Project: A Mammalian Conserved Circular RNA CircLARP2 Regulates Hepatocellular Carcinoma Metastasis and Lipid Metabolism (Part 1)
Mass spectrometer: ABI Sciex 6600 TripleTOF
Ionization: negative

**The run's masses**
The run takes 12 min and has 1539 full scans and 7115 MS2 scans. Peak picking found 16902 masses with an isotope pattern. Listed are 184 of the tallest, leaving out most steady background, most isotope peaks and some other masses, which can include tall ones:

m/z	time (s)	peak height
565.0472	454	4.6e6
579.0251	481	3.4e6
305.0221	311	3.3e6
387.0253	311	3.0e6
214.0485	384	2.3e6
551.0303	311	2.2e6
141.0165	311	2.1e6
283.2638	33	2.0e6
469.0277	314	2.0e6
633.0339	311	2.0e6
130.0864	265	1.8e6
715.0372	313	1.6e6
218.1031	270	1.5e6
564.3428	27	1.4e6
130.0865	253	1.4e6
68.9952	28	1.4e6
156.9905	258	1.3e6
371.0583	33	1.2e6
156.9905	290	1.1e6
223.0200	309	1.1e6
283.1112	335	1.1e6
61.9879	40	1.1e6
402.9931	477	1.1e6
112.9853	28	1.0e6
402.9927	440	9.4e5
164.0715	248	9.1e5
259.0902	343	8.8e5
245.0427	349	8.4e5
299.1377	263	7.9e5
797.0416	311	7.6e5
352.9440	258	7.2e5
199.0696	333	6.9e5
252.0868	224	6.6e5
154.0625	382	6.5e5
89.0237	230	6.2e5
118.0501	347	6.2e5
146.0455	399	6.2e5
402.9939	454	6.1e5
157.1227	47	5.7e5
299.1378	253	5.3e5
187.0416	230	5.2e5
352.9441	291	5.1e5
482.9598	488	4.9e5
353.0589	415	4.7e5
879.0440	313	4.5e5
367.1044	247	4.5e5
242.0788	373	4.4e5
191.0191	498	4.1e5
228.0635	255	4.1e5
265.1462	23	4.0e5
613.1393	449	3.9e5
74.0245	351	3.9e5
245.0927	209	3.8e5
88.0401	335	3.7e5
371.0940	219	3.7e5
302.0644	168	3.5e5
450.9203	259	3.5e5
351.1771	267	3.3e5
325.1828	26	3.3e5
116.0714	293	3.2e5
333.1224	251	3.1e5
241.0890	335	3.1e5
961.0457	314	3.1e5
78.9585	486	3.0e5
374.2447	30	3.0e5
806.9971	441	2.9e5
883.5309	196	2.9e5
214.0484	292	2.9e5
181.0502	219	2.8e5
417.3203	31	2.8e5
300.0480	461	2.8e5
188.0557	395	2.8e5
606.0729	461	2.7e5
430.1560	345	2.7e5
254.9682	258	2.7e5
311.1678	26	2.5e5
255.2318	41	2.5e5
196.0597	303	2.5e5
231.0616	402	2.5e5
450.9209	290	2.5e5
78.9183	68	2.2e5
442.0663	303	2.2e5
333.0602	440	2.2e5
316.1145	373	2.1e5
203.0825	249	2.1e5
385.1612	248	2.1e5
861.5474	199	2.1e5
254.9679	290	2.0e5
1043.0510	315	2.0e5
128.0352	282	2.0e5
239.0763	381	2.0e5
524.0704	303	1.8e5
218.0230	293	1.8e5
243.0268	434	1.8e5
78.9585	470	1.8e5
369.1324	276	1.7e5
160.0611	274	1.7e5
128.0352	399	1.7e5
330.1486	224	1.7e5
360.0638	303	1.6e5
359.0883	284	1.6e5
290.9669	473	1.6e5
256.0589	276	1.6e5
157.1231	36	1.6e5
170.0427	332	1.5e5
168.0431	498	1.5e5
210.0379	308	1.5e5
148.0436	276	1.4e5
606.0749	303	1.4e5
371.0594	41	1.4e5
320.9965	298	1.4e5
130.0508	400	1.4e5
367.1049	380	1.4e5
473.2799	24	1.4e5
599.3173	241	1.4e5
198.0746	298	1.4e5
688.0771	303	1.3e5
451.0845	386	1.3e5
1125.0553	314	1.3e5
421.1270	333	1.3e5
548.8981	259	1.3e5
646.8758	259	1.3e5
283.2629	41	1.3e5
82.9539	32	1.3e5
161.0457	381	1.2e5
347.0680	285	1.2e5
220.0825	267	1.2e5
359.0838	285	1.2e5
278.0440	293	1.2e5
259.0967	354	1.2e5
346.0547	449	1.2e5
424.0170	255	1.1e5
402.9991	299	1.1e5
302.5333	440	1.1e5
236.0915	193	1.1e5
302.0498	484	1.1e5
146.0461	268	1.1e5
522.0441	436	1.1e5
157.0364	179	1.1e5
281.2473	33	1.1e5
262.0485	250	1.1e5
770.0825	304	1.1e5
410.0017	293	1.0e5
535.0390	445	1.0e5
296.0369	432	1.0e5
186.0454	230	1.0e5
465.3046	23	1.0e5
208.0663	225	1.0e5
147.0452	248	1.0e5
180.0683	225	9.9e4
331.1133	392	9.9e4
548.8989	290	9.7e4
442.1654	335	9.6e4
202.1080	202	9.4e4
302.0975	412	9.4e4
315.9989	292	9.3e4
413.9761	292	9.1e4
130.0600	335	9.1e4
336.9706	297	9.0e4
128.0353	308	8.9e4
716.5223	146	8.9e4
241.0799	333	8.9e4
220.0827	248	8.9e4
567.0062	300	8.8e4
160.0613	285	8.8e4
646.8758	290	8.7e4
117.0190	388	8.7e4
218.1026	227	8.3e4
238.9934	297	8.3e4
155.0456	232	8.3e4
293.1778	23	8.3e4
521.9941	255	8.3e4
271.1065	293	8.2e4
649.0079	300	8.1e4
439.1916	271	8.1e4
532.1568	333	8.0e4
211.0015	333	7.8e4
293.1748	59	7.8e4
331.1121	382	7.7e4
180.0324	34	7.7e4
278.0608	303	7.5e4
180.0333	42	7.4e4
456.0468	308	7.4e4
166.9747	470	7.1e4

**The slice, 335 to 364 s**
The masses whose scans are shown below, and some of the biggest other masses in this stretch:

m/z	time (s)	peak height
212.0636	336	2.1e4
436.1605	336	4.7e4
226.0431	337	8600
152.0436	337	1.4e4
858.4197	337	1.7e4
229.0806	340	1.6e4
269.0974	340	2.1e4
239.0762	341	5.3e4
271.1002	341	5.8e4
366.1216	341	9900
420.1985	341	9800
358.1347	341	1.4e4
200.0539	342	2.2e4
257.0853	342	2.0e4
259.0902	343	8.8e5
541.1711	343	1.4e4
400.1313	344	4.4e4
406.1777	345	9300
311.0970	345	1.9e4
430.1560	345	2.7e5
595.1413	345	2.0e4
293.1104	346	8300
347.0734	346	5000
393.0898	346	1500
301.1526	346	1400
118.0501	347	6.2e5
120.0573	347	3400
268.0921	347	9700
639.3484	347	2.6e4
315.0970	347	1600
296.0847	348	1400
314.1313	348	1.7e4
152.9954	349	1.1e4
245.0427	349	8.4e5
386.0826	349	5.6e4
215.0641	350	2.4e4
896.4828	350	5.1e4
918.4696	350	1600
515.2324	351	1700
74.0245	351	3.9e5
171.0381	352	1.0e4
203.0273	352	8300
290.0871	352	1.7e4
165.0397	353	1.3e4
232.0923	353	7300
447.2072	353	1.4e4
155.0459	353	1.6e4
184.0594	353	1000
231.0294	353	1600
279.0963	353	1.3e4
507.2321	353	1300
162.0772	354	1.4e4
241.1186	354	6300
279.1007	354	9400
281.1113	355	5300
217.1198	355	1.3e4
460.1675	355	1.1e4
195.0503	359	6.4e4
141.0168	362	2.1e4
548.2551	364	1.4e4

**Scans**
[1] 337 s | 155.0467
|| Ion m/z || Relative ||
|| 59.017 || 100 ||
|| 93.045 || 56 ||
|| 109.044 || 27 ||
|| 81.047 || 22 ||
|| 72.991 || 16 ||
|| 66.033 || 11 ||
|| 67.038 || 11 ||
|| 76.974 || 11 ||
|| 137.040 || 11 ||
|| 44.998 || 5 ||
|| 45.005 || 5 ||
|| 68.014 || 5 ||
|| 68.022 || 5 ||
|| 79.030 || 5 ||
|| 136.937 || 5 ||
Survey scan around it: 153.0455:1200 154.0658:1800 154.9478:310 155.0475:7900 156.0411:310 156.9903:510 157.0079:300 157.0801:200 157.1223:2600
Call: The ion is C6H7N2O3-. Much of the strong signal is not assigned to this ion.

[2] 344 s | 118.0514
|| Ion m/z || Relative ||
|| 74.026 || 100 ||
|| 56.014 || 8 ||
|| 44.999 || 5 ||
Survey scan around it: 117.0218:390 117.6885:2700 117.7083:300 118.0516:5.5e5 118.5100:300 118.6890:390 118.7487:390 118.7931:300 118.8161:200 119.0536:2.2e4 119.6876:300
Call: Likely threonine, CC(O)C(N)C(=O)O (C4H9NO3, [M-H]-).
Ranked candidates for C4H9NO3 [M-H]-: threonine, CC(O)C(N)C(=O)O, p=73%; 1-amino-1,3-dihydroxybutan-2-one, CC(O)C(=O)C(N)O, p=5%; CC(O)C(O)C=NO (in silico), p=3%; not listed, p=19%

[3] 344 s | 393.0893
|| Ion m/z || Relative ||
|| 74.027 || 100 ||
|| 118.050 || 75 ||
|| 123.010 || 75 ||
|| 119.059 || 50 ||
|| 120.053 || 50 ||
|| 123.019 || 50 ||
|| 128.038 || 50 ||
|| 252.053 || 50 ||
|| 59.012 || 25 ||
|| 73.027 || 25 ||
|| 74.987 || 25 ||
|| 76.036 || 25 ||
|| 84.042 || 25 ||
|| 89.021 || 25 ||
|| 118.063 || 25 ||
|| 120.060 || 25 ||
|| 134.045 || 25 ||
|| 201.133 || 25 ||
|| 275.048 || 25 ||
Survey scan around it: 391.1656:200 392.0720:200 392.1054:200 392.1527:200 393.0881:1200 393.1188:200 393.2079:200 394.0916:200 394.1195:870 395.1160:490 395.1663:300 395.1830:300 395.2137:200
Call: Best ion formula, uncertain: C15H16F3N2O7-. Another ion of the same compound would help confirm this.

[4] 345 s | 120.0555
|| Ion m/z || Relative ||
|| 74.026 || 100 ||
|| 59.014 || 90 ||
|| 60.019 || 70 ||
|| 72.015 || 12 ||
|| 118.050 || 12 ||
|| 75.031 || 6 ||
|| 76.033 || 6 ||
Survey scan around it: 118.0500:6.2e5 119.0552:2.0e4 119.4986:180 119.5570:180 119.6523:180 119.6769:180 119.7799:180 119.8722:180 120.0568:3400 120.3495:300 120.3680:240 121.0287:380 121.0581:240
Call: By mass alone: 74.026 C2H4NO2-, 59.014 C2H3O2-.

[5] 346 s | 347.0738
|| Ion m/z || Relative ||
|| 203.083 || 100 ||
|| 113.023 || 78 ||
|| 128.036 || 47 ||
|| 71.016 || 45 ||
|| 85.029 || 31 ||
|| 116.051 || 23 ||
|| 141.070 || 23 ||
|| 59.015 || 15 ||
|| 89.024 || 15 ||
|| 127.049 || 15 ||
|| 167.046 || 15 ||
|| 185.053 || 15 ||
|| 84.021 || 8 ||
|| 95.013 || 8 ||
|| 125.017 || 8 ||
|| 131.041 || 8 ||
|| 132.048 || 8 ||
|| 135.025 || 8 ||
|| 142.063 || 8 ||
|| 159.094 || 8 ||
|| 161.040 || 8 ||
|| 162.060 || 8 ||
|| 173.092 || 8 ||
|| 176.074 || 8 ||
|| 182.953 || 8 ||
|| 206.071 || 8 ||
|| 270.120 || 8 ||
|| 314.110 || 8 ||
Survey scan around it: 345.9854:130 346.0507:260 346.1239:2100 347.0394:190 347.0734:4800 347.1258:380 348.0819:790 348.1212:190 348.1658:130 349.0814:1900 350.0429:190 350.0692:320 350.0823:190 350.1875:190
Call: Best ion formula, uncertain: C11H20ClO10-. Another ion of the same compound would help confirm this. Much of the strong signal is not assigned to this ion.

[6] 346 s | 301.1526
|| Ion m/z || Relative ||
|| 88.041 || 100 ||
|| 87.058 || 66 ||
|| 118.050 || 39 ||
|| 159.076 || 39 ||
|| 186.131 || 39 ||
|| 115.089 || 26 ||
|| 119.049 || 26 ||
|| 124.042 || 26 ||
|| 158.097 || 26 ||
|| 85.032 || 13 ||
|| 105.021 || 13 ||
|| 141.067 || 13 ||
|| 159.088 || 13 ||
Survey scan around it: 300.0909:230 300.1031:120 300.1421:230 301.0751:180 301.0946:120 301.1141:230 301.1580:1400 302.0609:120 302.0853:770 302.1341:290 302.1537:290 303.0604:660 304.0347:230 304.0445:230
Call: Likely formula C12H22N4O5 ([M-H]-, ion C12H21N4O5-).
Ranked candidates for C12H22N4O5 [M-H]-: CC(N)C(=O)NC(C)C(=O)NC(C)C(=O)NC(C)C(=O)O, p=39%; not listed, p=61%

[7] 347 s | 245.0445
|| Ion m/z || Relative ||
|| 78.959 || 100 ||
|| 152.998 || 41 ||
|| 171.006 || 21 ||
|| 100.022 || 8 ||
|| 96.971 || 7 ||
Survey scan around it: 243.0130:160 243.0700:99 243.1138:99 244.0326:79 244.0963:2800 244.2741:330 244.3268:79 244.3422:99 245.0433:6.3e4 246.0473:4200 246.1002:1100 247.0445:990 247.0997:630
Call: The ion is C6H14O8P-.

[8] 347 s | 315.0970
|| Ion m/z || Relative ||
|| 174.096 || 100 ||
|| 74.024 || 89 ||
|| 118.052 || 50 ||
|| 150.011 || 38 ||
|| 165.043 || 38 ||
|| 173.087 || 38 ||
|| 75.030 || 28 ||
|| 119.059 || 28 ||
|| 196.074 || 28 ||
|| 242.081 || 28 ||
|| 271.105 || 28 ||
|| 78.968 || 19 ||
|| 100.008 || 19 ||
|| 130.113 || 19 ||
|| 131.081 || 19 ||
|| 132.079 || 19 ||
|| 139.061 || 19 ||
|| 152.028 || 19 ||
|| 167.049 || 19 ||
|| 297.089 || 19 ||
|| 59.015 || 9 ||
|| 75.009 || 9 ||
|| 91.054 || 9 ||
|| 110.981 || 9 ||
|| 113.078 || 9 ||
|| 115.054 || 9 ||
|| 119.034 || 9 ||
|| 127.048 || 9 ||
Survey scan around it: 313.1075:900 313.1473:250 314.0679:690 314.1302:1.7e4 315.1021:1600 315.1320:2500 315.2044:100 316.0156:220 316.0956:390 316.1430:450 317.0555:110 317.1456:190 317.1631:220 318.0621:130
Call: Likely formula C14H18N2O5 ([M+Na-2H]-, ion C14H16N2NaO5-). Another ion of the same compound would help confirm this.

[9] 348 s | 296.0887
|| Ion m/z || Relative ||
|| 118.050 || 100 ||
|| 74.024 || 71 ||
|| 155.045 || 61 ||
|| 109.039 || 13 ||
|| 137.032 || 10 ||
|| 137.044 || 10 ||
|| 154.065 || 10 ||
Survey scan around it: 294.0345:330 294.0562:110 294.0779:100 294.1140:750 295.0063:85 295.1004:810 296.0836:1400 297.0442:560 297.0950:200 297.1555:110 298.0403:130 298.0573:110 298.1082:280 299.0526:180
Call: The ion is C12H14N3O6-. Another ion of the same compound would help confirm this.

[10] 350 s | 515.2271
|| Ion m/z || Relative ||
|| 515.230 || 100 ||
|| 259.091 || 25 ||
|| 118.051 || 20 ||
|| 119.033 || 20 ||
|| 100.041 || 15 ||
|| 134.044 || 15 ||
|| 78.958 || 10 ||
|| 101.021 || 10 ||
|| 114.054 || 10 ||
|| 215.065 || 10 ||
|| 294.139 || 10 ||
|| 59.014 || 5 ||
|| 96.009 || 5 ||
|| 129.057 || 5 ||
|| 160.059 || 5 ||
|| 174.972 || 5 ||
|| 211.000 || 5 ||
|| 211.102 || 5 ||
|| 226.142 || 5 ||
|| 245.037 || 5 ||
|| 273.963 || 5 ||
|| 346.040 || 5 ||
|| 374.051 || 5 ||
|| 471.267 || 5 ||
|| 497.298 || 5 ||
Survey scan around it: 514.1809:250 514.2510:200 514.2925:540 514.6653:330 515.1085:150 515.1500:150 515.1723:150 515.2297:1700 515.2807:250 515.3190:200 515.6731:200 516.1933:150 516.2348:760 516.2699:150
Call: By mass alone: 118.051 C4H8NO3-, 100.041 C4H6NO2-, 59.014 C2H3O2-.

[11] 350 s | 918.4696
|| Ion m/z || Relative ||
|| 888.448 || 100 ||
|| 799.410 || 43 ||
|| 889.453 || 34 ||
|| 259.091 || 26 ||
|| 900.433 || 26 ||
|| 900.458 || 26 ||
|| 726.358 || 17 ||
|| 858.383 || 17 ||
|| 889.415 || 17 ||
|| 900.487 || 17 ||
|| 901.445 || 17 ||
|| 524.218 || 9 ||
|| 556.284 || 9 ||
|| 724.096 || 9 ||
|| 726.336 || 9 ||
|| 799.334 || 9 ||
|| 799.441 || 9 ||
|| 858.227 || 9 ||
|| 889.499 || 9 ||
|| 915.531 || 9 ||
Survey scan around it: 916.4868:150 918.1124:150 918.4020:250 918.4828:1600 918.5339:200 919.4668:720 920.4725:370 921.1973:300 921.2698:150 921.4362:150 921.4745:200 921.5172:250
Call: Precursor loses NH3 to 901.445, H2O to 900.458.

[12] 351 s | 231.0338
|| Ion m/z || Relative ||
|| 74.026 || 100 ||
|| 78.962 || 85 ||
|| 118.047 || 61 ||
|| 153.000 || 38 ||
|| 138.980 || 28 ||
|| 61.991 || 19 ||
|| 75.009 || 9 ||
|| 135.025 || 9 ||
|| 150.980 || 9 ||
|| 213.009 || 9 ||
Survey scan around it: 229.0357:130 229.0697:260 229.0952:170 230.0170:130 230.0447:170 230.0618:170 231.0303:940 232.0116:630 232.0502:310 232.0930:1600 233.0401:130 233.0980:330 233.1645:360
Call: By mass alone: 75.009 C2H3O3-.

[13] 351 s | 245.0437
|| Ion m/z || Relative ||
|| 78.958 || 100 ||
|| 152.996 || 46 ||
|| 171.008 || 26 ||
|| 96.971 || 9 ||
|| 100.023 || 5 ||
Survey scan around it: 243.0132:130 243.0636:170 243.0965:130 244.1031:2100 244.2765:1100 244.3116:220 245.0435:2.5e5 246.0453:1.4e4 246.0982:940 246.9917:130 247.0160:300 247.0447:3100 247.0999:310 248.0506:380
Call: Fragment formulas: 152.996 C3H6O5P-, 96.971 H2O4P-, 78.958 O3P-. The ion is C6H14O8P-.

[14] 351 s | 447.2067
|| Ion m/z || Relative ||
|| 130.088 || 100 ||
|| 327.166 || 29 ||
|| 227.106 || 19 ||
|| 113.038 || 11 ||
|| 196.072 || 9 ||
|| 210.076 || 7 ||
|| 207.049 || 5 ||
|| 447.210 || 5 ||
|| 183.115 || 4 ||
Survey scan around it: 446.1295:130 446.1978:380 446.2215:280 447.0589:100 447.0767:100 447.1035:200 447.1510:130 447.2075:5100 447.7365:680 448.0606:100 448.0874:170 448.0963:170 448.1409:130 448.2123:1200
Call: Likely formula C18H32N4O9 ([M-H]-, ion C18H31N4O9-).
Ranked candidates for C18H32N4O9 [M-H]-: CC(=O)NC1C(NC(=O)CC(N)C(=O)NC(CC(C)C)C(=O)O)OC(CO)C(O)C1O (in silico), p=9%; CCC(C)C(NC(=O)C(N)CC(=O)NC1OC(CO)C(O)C(O)C1NC(C)=O)C(=O)O (in silico), p=4%; not listed, p=87%

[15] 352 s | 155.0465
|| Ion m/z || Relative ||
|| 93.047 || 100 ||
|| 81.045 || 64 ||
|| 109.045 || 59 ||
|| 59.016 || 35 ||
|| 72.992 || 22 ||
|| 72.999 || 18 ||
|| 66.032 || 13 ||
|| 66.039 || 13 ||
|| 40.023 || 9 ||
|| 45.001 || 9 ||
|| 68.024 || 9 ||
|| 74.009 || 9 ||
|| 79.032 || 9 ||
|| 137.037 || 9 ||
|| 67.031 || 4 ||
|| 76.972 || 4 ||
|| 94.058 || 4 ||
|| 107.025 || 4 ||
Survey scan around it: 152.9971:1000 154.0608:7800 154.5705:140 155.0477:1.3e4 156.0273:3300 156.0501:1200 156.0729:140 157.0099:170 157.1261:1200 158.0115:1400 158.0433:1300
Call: Assigned ions: 93.047 C5H5N2-, 81.045 C4H5N2-. The ion is C6H7N2O3-. Class: Azoles.

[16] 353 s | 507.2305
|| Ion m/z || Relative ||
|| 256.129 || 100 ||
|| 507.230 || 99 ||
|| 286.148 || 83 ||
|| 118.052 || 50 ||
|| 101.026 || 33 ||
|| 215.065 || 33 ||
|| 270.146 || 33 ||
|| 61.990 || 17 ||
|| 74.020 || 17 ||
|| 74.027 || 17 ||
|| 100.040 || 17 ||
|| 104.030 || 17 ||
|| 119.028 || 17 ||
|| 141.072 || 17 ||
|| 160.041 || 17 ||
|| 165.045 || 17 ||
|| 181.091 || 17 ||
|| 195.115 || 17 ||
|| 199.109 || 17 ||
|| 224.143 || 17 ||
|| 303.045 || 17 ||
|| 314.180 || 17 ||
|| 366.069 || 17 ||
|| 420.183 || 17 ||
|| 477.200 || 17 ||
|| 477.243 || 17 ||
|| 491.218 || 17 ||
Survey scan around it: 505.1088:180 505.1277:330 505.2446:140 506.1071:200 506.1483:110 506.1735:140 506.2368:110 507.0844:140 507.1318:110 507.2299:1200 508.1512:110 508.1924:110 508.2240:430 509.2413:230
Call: Comes out with scan 14, and together they fit one molecule, C18H32N4O9, as [M-H]- there and [M+CH3COO]- here. So this ion is probably C20H35N4O11-.

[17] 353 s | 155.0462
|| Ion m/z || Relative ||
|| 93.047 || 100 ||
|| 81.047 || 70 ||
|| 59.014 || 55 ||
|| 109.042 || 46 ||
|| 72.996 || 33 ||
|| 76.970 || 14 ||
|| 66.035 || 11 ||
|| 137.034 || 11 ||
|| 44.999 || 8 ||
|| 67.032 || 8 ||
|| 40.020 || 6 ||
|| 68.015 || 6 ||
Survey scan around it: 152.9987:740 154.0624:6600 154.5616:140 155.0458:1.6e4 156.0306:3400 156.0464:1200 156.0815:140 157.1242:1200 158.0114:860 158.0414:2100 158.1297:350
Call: Peaks explained: 93.047 C5H5N2-, 81.047 C4H5N2-. The ion is C6H7N2O3-. Class: Azoles.

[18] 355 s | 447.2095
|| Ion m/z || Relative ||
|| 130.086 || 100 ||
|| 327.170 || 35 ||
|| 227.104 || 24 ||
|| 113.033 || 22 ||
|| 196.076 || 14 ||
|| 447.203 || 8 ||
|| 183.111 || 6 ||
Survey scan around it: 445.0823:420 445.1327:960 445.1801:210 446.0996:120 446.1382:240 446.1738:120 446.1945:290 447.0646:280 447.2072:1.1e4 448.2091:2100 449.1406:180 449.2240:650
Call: Likely formula C18H32N4O9 ([M-H]-, ion C18H31N4O9-).
Ranked candidates for C18H32N4O9 [M-H]-: CC(=O)NC1C(NC(=O)CC(N)C(=O)NC(CC(C)C)C(=O)O)OC(CO)C(O)C1O (in silico), p=9%; CCC(C)C(NC(=O)C(N)CC(=O)NC1OC(CO)C(O)C(O)C1NC(C)=O)C(=O)O (in silico), p=4%; not listed, p=87%

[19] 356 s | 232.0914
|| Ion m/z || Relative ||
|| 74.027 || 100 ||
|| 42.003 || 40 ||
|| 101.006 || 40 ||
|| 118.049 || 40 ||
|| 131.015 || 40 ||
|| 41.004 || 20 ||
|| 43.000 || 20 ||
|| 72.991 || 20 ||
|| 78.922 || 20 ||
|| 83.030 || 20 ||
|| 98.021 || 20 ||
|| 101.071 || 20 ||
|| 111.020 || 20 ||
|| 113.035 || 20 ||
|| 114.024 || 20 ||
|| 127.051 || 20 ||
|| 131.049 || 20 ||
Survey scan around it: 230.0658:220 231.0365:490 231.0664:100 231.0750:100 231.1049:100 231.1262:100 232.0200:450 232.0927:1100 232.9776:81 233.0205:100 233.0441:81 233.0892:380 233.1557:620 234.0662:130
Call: By mass alone: 113.035 C4H5N2O2-, 101.071 C4H9N2O-.

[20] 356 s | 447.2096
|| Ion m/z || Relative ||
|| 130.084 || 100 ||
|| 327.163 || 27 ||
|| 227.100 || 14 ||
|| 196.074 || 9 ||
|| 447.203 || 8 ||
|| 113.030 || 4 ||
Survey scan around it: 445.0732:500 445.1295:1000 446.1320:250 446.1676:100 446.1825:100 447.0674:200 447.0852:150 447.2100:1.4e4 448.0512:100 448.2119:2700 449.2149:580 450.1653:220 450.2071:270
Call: Likely formula C18H32N4O9 ([M-H]-, ion C18H31N4O9-).

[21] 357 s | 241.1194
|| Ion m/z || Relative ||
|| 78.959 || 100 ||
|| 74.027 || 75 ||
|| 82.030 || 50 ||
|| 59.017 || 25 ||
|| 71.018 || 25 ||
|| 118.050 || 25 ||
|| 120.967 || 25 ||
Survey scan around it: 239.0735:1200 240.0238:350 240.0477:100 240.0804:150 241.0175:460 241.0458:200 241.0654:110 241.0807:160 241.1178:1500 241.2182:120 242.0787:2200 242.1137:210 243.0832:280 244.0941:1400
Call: By mass alone: 118.050 C4H8NO3-, 82.030 C4H4NO-.

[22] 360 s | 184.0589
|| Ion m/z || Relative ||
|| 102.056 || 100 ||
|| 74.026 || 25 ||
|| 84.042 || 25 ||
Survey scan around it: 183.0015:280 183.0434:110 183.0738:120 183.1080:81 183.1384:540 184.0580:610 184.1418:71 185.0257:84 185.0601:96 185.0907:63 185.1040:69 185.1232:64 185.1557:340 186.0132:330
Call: Best ion formula, uncertain: C6H11NNaO4-. Another ion of the same compound would help confirm this. The spectrum may be mixed.

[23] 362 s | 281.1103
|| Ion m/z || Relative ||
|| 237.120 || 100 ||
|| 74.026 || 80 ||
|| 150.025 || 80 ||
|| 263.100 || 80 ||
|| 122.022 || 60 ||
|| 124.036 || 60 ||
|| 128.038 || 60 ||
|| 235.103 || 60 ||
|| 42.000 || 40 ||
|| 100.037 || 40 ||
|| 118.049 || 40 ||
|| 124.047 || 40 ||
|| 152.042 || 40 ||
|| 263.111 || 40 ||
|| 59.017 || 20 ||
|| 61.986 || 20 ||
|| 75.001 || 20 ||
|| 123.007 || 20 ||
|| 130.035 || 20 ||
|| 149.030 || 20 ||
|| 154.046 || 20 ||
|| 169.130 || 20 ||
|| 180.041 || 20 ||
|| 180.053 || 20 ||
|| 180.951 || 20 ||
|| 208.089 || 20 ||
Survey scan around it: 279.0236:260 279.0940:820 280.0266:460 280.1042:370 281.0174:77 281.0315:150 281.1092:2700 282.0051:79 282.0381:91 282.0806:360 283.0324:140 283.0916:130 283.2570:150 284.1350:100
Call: Precursor loses H2O to 263.100, CO2 to 237.120, CH2O2 to 235.103. By mass alone: 74.026 C2H4NO2-.

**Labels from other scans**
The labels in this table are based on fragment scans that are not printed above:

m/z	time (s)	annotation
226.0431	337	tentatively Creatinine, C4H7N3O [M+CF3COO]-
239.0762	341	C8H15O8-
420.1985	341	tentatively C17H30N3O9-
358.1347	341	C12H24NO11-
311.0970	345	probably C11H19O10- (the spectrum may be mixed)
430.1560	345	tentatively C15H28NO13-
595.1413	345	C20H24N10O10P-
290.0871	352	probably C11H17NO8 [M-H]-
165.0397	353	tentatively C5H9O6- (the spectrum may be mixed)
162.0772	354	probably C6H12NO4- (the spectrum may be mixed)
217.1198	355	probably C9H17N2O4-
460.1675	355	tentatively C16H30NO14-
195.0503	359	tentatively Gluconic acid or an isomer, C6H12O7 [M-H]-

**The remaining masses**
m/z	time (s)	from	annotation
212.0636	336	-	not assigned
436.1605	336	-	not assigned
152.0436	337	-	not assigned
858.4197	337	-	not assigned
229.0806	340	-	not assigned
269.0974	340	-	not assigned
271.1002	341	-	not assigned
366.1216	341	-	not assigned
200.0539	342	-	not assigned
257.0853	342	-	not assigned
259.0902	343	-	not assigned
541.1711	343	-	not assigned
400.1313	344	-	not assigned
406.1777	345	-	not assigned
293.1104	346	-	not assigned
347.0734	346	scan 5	tentatively C11H20ClO10- (the spectrum may be mixed)
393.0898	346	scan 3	tentatively C15H16F3N2O7-
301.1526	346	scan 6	probably C12H22N4O5 [M-H]-
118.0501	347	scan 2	likely threonine, C4H9NO3 [M-H]-
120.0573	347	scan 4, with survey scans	probably an isotope peak of 118.0501
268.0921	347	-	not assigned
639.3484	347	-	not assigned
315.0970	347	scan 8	probably C14H18N2O5 [M+Na-2H]-
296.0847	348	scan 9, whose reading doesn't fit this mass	not assigned
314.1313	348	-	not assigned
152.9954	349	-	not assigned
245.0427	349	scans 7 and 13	C6H14O8P-
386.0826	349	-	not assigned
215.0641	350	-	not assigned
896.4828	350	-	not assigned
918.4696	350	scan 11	not assigned
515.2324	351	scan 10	not assigned
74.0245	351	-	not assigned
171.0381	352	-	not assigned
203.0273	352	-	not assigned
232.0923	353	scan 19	not assigned
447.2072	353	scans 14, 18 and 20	probably C18H32N4O9 [M-H]-
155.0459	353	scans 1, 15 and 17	probably C6H7N2O3- (the spectrum may be mixed)
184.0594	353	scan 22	tentatively C6H11NNaO4- (the spectrum may be mixed)
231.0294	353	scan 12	not assigned
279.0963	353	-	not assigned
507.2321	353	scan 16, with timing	probably [M+CH3COO]- of the molecule that gives 447.2072 (C18H32N4O9)
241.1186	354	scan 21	not assigned
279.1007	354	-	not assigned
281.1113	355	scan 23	not assigned
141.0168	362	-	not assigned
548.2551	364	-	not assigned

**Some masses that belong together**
- At 353 s, 2 masses probably come from one molecule, C18H32N4O9: 447.2072 [M-H]- and 507.2321 [M+CH3COO]-.